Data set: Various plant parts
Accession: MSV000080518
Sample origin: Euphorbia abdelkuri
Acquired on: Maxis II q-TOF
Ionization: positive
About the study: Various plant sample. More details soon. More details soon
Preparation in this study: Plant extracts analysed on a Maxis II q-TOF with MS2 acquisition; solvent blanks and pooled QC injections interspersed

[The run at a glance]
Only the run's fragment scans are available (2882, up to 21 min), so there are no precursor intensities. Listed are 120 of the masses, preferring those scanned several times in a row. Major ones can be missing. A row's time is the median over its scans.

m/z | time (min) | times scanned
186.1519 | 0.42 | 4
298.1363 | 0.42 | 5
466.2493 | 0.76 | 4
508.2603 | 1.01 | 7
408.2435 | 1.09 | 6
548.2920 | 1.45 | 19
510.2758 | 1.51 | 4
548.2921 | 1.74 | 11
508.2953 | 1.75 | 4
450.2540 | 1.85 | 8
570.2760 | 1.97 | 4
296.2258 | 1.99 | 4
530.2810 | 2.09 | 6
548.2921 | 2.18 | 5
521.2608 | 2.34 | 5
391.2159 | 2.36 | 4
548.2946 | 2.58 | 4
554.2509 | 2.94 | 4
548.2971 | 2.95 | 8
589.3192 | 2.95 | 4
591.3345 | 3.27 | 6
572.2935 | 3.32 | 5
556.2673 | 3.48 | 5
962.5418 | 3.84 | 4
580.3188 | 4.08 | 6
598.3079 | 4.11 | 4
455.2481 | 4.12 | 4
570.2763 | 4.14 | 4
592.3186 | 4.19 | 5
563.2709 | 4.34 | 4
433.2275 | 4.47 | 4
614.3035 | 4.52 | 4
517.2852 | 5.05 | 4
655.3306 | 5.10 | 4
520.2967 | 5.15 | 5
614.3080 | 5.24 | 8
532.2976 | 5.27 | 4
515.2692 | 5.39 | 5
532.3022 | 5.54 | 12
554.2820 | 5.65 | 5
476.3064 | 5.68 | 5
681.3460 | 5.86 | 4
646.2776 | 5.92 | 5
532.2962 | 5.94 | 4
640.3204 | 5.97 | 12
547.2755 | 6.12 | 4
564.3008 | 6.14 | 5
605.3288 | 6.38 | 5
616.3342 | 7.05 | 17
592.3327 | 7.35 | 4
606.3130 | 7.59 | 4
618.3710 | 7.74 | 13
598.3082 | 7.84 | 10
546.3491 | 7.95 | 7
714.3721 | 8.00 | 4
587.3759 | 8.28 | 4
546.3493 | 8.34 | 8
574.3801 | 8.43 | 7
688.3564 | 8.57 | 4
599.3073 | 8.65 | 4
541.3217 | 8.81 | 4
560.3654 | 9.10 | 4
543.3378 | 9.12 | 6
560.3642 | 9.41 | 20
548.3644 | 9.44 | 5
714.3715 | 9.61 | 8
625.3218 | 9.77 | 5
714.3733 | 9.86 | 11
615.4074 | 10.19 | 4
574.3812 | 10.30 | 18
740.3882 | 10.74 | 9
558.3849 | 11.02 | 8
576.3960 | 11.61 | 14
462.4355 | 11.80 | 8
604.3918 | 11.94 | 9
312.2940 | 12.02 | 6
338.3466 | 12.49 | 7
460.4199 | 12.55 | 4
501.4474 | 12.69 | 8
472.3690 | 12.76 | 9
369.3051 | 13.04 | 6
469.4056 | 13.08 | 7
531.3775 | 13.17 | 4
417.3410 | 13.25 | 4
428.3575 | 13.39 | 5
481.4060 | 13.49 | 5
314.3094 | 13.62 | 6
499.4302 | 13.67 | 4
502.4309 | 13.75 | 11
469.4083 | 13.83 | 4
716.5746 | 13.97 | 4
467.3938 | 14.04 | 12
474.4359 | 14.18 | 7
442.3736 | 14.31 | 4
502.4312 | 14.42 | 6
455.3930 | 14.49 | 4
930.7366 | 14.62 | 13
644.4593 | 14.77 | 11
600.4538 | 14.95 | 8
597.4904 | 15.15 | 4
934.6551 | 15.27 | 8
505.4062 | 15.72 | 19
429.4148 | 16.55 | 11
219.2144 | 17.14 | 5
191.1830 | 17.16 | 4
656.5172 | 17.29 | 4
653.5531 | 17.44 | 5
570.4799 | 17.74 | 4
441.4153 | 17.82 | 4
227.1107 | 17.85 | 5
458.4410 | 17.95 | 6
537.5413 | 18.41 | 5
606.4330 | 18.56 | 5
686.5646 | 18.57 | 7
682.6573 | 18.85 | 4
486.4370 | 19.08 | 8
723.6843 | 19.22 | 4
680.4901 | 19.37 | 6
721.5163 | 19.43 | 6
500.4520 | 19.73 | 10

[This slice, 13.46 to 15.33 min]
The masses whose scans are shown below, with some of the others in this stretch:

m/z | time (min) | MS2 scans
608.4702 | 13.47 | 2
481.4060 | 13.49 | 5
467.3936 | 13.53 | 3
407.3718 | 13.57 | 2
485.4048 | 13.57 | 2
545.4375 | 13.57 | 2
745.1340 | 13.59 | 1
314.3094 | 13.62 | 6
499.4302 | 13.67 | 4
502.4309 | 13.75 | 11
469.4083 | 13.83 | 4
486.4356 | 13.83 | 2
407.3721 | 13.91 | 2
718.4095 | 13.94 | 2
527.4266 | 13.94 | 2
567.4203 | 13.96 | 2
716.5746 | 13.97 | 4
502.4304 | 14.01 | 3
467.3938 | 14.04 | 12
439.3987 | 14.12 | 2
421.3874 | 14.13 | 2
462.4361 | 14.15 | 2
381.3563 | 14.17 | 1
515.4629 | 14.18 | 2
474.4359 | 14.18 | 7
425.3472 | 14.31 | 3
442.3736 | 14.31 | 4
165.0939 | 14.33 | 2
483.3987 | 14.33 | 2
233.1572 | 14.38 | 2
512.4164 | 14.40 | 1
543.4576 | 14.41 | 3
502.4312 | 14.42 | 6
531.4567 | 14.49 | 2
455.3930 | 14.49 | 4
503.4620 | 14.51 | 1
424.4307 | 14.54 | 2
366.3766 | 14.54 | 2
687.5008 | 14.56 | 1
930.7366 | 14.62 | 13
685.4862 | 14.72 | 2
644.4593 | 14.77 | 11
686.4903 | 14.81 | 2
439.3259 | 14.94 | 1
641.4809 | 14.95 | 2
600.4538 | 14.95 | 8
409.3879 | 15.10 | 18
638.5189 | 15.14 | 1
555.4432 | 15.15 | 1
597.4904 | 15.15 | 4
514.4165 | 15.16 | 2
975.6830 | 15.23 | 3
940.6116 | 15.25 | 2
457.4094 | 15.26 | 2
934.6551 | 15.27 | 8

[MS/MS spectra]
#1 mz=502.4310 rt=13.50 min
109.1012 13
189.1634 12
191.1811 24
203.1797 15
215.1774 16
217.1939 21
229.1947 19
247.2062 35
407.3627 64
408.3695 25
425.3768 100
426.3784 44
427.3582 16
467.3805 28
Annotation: C32H56NO3+; most likely C32H52O3 as [M+NH4]+. No structure assigned. This scan alone may not settle the call. (p = 0.90).
Annotated peaks: 427.3582 C29H47O2+ (loss of C3H9NO) | 425.3768 C30H49O+ (loss of C2H7NO2) | 407.3627 C30H47+ | 247.2062 C17H27O+ | 229.1947 C17H25+ | 217.1939 C16H25+ | 215.1774 C16H23+ | 203.1797 C15H23+ | 191.1811 C14H23+ | 189.1634 C14H21+ | 109.1012 C8H13+

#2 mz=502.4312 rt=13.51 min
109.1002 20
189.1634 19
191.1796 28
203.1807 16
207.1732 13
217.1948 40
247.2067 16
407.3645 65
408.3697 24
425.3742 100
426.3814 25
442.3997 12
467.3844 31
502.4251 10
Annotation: C32H56NO3+; most likely C32H52O3 as [M+NH4]+. No structure assigned. This scan alone may not settle the call. (p = 0.90).
Annotated peaks: 502.4251 C32H56NO3+ (precursor) | 467.3844 C32H51O2+ (loss of H2O + NH3) | 442.3997 C30H52NO+ (loss of C2H4O2) | 425.3742 C30H49O+ (loss of C2H7NO2) | 407.3645 C30H47+ | 247.2067 C17H27O+ | 217.1948 C16H25+ | 207.1732 C14H23O+ | 203.1807 C15H23+ | 191.1796 C14H23+ | 189.1634 C14H21+ | 109.1002 C8H13+

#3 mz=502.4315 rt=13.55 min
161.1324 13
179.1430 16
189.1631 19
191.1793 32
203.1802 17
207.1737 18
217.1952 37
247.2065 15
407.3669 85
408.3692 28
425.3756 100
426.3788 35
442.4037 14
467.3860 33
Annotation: C32H56NO3+; most likely C32H52O3 as [M+NH4]+. No structure assigned. This scan alone may not settle the call. (p = 0.91).
Annotated peaks: 467.3860 C32H51O2+ (loss of H2O + NH3) | 442.4037 C30H52NO+ (loss of C2H4O2) | 425.3756 C30H49O+ (loss of C2H7NO2) | 407.3669 C30H47+ | 247.2065 C17H27O+ | 217.1952 C16H25+ | 207.1737 C14H23O+ | 203.1802 C15H23+ | 191.1793 C14H23+ | 189.1631 C14H21+ | 179.1430 C12H19O+ | 161.1324 C12H17+

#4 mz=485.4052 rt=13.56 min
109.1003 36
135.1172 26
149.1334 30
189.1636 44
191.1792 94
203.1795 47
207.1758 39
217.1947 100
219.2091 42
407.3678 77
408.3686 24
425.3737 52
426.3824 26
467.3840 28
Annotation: Fragments with one fitting formula: 149.1334 C11H17+, 135.1172 C10H15+.

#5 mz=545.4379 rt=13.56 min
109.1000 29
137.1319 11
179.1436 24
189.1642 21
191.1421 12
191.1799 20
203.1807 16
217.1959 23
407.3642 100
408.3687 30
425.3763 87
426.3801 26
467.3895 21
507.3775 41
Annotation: Neutral losses: C6H6 to 467.3895.

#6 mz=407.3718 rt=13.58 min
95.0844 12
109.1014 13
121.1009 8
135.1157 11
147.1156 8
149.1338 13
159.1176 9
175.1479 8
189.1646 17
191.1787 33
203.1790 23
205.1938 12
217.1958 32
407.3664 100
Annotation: Ion formula probably C30H47+. This scan alone may not settle the call. (p = 0.85).
Annotated peaks: 407.3664 C30H47+ (precursor) | 217.1958 C16H25+ (loss of C14H22) | 205.1938 C15H25+ | 203.1790 C15H23+ | 191.1787 C14H23+ | 189.1646 C14H21+ | 175.1479 C13H19+ | 159.1176 C12H15+ | 149.1338 C11H17+ | 147.1156 C11H15+ | 135.1157 C10H15+ | 121.1009 C9H13+ | 109.1014 C8H13+ | 95.0844 C7H11+

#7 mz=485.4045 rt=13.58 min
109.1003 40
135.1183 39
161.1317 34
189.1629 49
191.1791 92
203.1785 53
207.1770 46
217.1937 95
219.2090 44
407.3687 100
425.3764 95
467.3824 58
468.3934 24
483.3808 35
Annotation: Ion formula probably C32H53O3+. Another ion of the same compound would help confirm this. (p = 0.71).
Annotated peaks: 467.3824 C32H51O2+ (loss of H2O) | 425.3764 C30H49O+ (loss of C2H4O2) | 407.3687 C30H47+ (loss of C2H6O3) | 219.2090 C16H27+ | 217.1937 C16H25+ | 203.1785 C15H23+ | 191.1791 C14H23+ | 189.1629 C14H21+ | 161.1317 C12H17+ | 135.1183 C10H15+ | 109.1003 C8H13+

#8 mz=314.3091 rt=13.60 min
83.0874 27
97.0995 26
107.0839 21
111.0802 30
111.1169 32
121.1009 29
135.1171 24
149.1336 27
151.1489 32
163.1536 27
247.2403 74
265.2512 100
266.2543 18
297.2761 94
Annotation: Tentatively the lipid FA 18:1 methyl ester (C19H36O2, [M+NH4]+). This scan alone may not settle the call. (p = 0.59).
Annotated peaks: 297.2761 C19H37O2+ (loss of NH3) | 265.2512 C18H33O+ | 247.2403 C18H31+ | 151.1489 C11H19+ | 149.1336 C11H17+ | 135.1171 C10H15+ | 121.1009 C9H13+ | 111.1169 C8H15+ | 111.0802 C7H11O+ | 107.0839 C8H11+ | 97.0995 C7H13+

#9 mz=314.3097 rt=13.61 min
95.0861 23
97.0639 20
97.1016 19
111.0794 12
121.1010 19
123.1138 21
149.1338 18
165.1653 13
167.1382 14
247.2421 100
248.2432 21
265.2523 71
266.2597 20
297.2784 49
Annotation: Fragments with one fitting formula: 97.1016 C7H13+, 95.0861 C7H11+.

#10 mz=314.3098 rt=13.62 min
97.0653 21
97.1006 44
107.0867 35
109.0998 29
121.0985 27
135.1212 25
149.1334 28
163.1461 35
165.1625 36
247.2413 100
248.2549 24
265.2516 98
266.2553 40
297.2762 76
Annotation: Fragments with one fitting formula: 107.0867 C8H11+, 97.1006 C7H13+.

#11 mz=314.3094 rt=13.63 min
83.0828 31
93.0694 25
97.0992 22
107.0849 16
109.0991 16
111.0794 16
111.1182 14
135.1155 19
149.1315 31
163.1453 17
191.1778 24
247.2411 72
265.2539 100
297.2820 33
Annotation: Neutral losses: NH3 to 297.2820. Fragments with one fitting formula: 111.1182 C8H15+, 97.0992 C7H13+.

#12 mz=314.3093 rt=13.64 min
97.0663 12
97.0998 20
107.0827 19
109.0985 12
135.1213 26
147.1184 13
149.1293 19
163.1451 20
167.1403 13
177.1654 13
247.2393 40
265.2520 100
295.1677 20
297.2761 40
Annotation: Tentatively the lipid FA 18:1 methyl ester (C19H36O2, [M+NH4]+). This scan alone may not settle the call. (p = 0.64).
Annotated peaks: 297.2761 C19H37O2+ (loss of NH3) | 265.2520 C18H33O+ | 247.2393 C18H31+ | 147.1184 C11H15+ | 97.0998 C7H13+ | 97.0663 C6H9O+

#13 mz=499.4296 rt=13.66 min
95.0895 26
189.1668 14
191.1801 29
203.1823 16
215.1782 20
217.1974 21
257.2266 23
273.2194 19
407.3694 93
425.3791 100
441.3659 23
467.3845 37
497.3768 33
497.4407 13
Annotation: Ion formula probably C32H55N2O2+. Another ion of the same compound would help confirm this. (p = 0.74).
Annotated peaks: 425.3791 C30H49O+ (loss of C2H6N2O) | 407.3694 C30H47+ (loss of C2H8N2O2) | 273.2194 C19H29O+ | 257.2266 C19H29+ | 215.1782 C16H23+ | 191.1801 C14H23+

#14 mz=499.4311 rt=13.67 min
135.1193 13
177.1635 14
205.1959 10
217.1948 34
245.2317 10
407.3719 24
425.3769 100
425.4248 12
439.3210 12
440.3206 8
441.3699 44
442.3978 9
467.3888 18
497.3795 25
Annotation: Ion formula probably C32H55N2O2+. Another ion of the same compound would help confirm this. (p = 0.53).
Annotated peaks: 441.3699 C30H49O2+ (loss of C2H6N2) | 425.3769 C30H49O+ (loss of C2H6N2O) | 217.1948 C16H25+ | 205.1959 C15H25+ | 177.1635 C13H21+

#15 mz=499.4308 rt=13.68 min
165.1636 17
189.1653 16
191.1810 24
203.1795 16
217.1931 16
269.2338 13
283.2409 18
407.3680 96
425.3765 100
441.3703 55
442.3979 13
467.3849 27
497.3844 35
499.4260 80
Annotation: Ion formula probably C32H55N2O2+. Another ion of the same compound would help confirm this. (p = 0.57).
Annotated peaks: 499.4260 C32H55N2O2+ (precursor) | 441.3703 C30H49O2+ (loss of C2H6N2) | 425.3765 C30H49O+ (loss of C2H6N2O) | 407.3680 C30H47+ (loss of C2H8N2O2) | 283.2409 C21H31+ | 203.1795 C15H23+ | 191.1810 C14H23+ | 189.1653 C14H21+ | 165.1636 C12H21+

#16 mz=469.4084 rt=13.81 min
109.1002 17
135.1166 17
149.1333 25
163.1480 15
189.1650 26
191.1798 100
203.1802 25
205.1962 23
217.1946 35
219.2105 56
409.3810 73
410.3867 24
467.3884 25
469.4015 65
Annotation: Ion formula probably C32H53O2+. (p = 0.90). Class: Prenol lipids. This scan alone may not settle the call.
Annotated peaks: 469.4015 C32H53O2+ (precursor) | 409.3810 C30H49+ (loss of C2H4O2) | 219.2105 C16H27+ | 217.1946 C16H25+ | 205.1962 C15H25+ | 203.1802 C15H23+ | 191.1798 C14H23+ | 189.1650 C14H21+ | 163.1480 C12H19+ | 149.1333 C11H17+ | 135.1166 C10H15+ | 109.1002 C8H13+

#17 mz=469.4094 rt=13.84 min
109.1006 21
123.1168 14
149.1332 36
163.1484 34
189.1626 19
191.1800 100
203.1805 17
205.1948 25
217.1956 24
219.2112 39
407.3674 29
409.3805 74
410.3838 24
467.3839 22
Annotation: C32H53O2+; most likely C32H52O2 as [M+H]+. No structure assigned. (p = 0.73). Class: Prenol lipids.
Annotated peaks: 409.3805 C30H49+ (loss of C2H4O2) | 407.3674 C30H47+ (loss of C2H6O2) | 219.2112 C16H27+ | 217.1956 C16H25+ | 205.1948 C15H25+ | 203.1805 C15H23+ | 191.1800 C14H23+ | 189.1626 C14H21+ | 163.1484 C12H19+ | 149.1332 C11H17+ | 123.1168 C9H15+ | 109.1006 C8H13+
Ranked candidates for C32H52O2 [M+H]+: beta-amyrin acetate, CC(=O)OC1CCC2(C)C(CCC3(C)C2CC=C2C4CC(C)(C)CCC4(C)CCC23C)C1(C)C: 0.05 | CC(=O)OC1CCC2(C)C(CCC3(C)C2CC=C2C4C(C)C(C)CCC4(C)CCC23C)C1(C)C: 0.05 | none of these: 0.90

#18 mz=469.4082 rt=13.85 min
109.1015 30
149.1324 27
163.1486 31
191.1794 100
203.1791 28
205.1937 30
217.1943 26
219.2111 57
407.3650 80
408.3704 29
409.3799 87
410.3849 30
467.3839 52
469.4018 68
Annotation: C32H53O2+; most likely C32H52O2 as [M+H]+. No structure assigned. (p = 0.72).
Annotated peaks: 469.4018 C32H53O2+ (precursor) | 409.3799 C30H49+ (loss of C2H4O2) | 407.3650 C30H47+ (loss of C2H6O2) | 219.2111 C16H27+ | 217.1943 C16H25+ | 205.1937 C15H25+ | 203.1791 C15H23+ | 191.1794 C14H23+ | 163.1486 C12H19+ | 149.1324 C11H17+ | 109.1015 C8H13+
Ranked candidates for C32H52O2 [M+H]+: beta-amyrin acetate, CC(=O)OC1CCC2(C)C(CCC3(C)C2CC=C2C4CC(C)(C)CCC4(C)CCC23C)C1(C)C: 0.05 | CC(=O)OC1CCC2(C)C(CCC3(C)C2CC=C2C4C(C)C(C)CCC4(C)CCC23C)C1(C)C: 0.05 | none of these: 0.90

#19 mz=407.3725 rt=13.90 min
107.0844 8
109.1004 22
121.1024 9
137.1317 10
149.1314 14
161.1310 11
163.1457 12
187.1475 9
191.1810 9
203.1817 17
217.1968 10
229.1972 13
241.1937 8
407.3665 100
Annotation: Fragments with one fitting formula: 121.1024 C9H13+.

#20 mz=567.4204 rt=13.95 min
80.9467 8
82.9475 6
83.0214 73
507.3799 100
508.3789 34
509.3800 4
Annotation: Ion formula probably C40H55O2+. This scan alone may not settle the call. Some main peaks are unassigned, so the spectrum may be mixed.

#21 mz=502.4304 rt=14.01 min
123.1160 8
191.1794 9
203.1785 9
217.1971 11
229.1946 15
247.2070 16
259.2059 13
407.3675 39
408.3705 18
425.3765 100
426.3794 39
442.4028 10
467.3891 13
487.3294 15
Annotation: C32H56NO3+; most likely C32H52O3 as [M+NH4]+. No structure assigned. This scan alone may not settle the call. (p = 0.91).
Annotated peaks: 467.3891 C32H51O2+ (loss of H2O + NH3) | 442.4028 C30H52NO+ (loss of C2H4O2) | 425.3765 C30H49O+ (loss of C2H7NO2) | 407.3675 C30H47+ | 259.2059 C18H27O+ | 247.2070 C17H27O+ | 229.1946 C17H25+ | 217.1971 C16H25+ | 203.1785 C15H23+ | 191.1794 C14H23+ | 123.1160 C9H15+

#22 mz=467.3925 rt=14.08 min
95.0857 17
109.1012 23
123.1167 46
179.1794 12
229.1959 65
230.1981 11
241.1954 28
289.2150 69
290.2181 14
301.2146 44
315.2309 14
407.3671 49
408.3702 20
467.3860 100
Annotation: Comes out with scan 21, and the two masses fit one molecule, C32H52O3, as [M+NH4]+ there and [M+H-H2O]+ here. That would make the ion C32H51O2+.
Annotated peaks: 467.3860 C32H51O2+ (precursor) | 407.3671 C30H47+ (loss of C2H4O2) | 315.2309 C21H31O2+ (loss of C11H20) | 301.2146 C20H29O2+ (loss of C12H22) | 289.2150 C19H29O2+ (loss of C13H22) | 241.1954 C18H25+ | 229.1959 C17H25+ | 179.1794 C13H23+ | 123.1167 C9H15+ | 109.1012 C8H13+ | 95.0857 C7H11+

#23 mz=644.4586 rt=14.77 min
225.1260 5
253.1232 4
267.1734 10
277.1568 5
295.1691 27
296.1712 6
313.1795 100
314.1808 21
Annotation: Candidate ion formulas, none certain: C31H66NO12+ 0.19.

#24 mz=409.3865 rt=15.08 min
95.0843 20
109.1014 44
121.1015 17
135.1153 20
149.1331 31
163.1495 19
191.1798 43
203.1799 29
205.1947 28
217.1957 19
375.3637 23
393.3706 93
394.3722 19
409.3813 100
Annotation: The ion is C30H49+. (p = 1.00).
Annotated peaks: 409.3813 C30H49+ (precursor) | 217.1957 C16H25+ (loss of C14H24) | 205.1947 C15H25+ | 203.1799 C15H23+ | 191.1798 C14H23+ | 163.1495 C12H19+ | 149.1331 C11H17+ | 135.1153 C10H15+ | 121.1015 C9H13+ | 109.1014 C8H13+ | 95.0843 C7H11+

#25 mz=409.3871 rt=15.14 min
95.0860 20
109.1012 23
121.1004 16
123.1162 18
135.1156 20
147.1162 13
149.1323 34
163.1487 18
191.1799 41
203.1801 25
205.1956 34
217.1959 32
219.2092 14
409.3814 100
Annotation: The ion is C30H49+. This scan alone may not settle the call. (p = 0.93).
Annotated peaks: 409.3814 C30H49+ (precursor) | 219.2092 C16H27+ (loss of C14H22) | 217.1959 C16H25+ (loss of C14H24) | 205.1956 C15H25+ | 203.1801 C15H23+ | 191.1799 C14H23+ | 163.1487 C12H19+ | 149.1323 C11H17+ | 147.1162 C11H15+ | 135.1156 C10H15+ | 123.1162 C9H15+ | 121.1004 C9H13+ | 109.1012 C8H13+ | 95.0860 C7H11+

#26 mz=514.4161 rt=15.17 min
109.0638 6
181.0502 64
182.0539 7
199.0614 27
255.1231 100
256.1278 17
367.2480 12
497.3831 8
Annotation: Ion formula probably C29H56NO6+. This scan alone may not settle the call. (p = 0.67).
Annotated peaks: 497.3831 C29H53O6+ (loss of NH3) | 255.1231 C13H19O5+ | 199.0614 C9H11O5+ | 181.0502 C9H9O4+ | 109.0638 C7H9O+

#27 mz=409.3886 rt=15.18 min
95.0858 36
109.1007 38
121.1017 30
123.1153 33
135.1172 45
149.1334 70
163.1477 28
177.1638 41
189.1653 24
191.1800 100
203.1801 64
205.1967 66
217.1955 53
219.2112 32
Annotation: The ion at 205.1967 would be the monomer if this is a proton-bound dimer. Fragments with one fitting formula: 149.1334 C11H17+, 135.1172 C10H15+, 121.1017 C9H13+, 95.0858 C7H11+.

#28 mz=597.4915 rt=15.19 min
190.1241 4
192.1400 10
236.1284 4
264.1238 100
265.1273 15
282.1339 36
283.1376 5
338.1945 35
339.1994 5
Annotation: Candidate ion formulas, none certain: C33H65N4O5+ 0.16.

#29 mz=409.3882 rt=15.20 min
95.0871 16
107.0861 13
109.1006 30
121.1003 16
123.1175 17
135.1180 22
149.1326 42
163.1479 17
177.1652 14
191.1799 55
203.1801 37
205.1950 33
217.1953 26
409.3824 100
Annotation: The ion at 205.1950 would be the monomer if this is a proton-bound dimer. Fragments with one fitting formula: 135.1180 C10H15+, 123.1175 C9H15+, 107.0861 C8H11+, 95.0871 C7H11+.

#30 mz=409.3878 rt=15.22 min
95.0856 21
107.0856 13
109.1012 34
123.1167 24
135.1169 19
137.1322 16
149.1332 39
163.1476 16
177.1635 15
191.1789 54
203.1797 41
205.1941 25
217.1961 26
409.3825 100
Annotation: Ion formula probably C30H49+. This scan alone may not settle the call. (p = 0.77).
Annotated peaks: 409.3825 C30H49+ (precursor) | 217.1961 C16H25+ (loss of C14H24) | 205.1941 C15H25+ | 203.1797 C15H23+ | 191.1789 C14H23+ | 177.1635 C13H21+ | 163.1476 C12H19+ | 149.1332 C11H17+ | 137.1322 C10H17+ | 135.1169 C10H15+ | 123.1167 C9H15+ | 109.1012 C8H13+ | 107.0856 C8H11+ | 95.0856 C7H11+

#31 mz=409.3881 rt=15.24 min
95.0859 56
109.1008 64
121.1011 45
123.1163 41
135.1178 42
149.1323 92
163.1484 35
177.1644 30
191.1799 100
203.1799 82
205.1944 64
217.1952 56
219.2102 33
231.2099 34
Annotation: Fragments with one fitting formula: 163.1484 C12H19+, 135.1178 C10H15+, 95.0859 C7H11+.

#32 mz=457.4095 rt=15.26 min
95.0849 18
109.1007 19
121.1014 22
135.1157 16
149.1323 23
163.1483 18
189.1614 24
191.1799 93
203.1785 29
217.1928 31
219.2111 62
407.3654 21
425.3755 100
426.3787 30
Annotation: Candidate ion formulas, none certain: C25H53N4O3+ 0.68. Top candidate: [M+H]+ of C25H52N4O3. If C25H53N4O3+: fragments: 219.2111 C16H27+, 203.1785 C15H23+, 191.1799 C14H23+, 163.1483 C12H19+, 149.1323 C11H17+, 135.1157 C10H15+, 121.1014 C9H13+, 109.1007 C8H13+, 95.0849 C7H11+.

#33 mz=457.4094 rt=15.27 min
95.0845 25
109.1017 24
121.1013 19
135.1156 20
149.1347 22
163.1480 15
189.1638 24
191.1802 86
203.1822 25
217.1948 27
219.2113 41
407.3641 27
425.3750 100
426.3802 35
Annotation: Fragments with one fitting formula: 109.1017 C8H13+. Candidate ion formulas, none certain: C25H53N4O3+ 0.13.

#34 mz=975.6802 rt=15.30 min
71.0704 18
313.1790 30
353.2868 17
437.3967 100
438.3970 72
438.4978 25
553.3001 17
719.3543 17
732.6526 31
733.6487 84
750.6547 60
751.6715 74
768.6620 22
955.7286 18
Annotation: No confident match or formula.

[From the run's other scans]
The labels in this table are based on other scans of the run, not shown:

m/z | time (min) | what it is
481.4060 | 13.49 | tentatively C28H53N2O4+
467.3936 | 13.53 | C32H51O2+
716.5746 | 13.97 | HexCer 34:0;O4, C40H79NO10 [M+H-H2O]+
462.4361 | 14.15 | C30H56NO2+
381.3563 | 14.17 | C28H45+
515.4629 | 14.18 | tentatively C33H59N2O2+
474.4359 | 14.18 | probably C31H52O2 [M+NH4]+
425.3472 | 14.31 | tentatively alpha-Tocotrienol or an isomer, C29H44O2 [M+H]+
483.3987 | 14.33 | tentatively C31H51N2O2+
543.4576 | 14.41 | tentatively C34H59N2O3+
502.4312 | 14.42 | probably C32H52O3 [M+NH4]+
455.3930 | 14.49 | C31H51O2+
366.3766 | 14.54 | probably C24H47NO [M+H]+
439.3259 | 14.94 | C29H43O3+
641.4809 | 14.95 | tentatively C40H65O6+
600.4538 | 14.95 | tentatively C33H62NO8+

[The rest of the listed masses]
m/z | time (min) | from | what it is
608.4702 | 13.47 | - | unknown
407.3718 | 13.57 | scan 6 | tentatively C30H47+
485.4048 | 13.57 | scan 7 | tentatively C32H53O3+
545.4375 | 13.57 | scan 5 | unknown
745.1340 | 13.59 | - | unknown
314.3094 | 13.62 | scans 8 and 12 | tentatively FA 18:1 methyl ester, C19H36O2 [M+NH4]+
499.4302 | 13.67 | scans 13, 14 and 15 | tentatively C32H55N2O2+
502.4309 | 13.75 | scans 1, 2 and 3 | probably C32H52O3 [M+NH4]+
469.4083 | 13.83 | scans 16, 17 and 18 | probably C32H52O2 [M+H]+
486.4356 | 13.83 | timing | probably [M+NH4]+ of the molecule that gives 469.4083 (C32H52O2)
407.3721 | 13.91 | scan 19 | unknown
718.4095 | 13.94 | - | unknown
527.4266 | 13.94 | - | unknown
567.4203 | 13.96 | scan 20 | tentatively C40H55O2+ (the spectrum may be mixed)
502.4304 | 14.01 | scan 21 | probably C32H52O3 [M+NH4]+
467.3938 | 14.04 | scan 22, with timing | probably [M+H-H2O]+ of the molecule that gives 502.4304 (C32H52O3)
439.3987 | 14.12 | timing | probably [M+H-H2O]+ of the molecule that gives 474.4359 (C31H52O2)
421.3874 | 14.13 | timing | probably [M+H-2H2O]+ of the molecule that gives 474.4359 (C31H52O2)
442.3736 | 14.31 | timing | probably [M+NH4]+ of the molecule that gives 425.3472 (tentatively alpha-Tocotrienol or an isomer)
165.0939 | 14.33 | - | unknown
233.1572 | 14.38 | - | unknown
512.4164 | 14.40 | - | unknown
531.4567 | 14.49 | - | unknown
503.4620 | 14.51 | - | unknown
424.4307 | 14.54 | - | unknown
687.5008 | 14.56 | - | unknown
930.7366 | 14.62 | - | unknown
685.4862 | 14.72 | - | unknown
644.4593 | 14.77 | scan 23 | unknown
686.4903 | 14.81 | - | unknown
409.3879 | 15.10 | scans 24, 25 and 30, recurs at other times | C30H49+ (perhaps background, or a peak's tail)
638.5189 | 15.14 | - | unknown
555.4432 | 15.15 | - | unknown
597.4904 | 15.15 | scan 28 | unknown
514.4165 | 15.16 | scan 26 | tentatively C29H56NO6+
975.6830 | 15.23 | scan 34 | unknown
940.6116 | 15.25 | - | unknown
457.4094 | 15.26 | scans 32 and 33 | unknown
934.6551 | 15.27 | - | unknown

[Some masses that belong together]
- At 13.83 min, 2 masses probably come from one molecule, C32H52O2: 469.4083 [M+H]+ and 486.4356 [M+NH4]+.
- At 14.01 min, 2 masses probably come from one molecule, C32H52O3: 502.4304 [M+NH4]+ and 467.3938 [M+H-H2O]+.
- At 14.18 min, 3 masses probably come from one molecule, C31H52O2: 474.4359 [M+NH4]+, 439.3987 [M+H-H2O]+ and 421.3874 [M+H-2H2O]+.
- At 14.31 min, 2 masses probably come from one molecule, tentatively alpha-Tocotrienol or an isomer (C29H44O2): 425.3472 [M+H]+ and 442.3736 [M+NH4]+.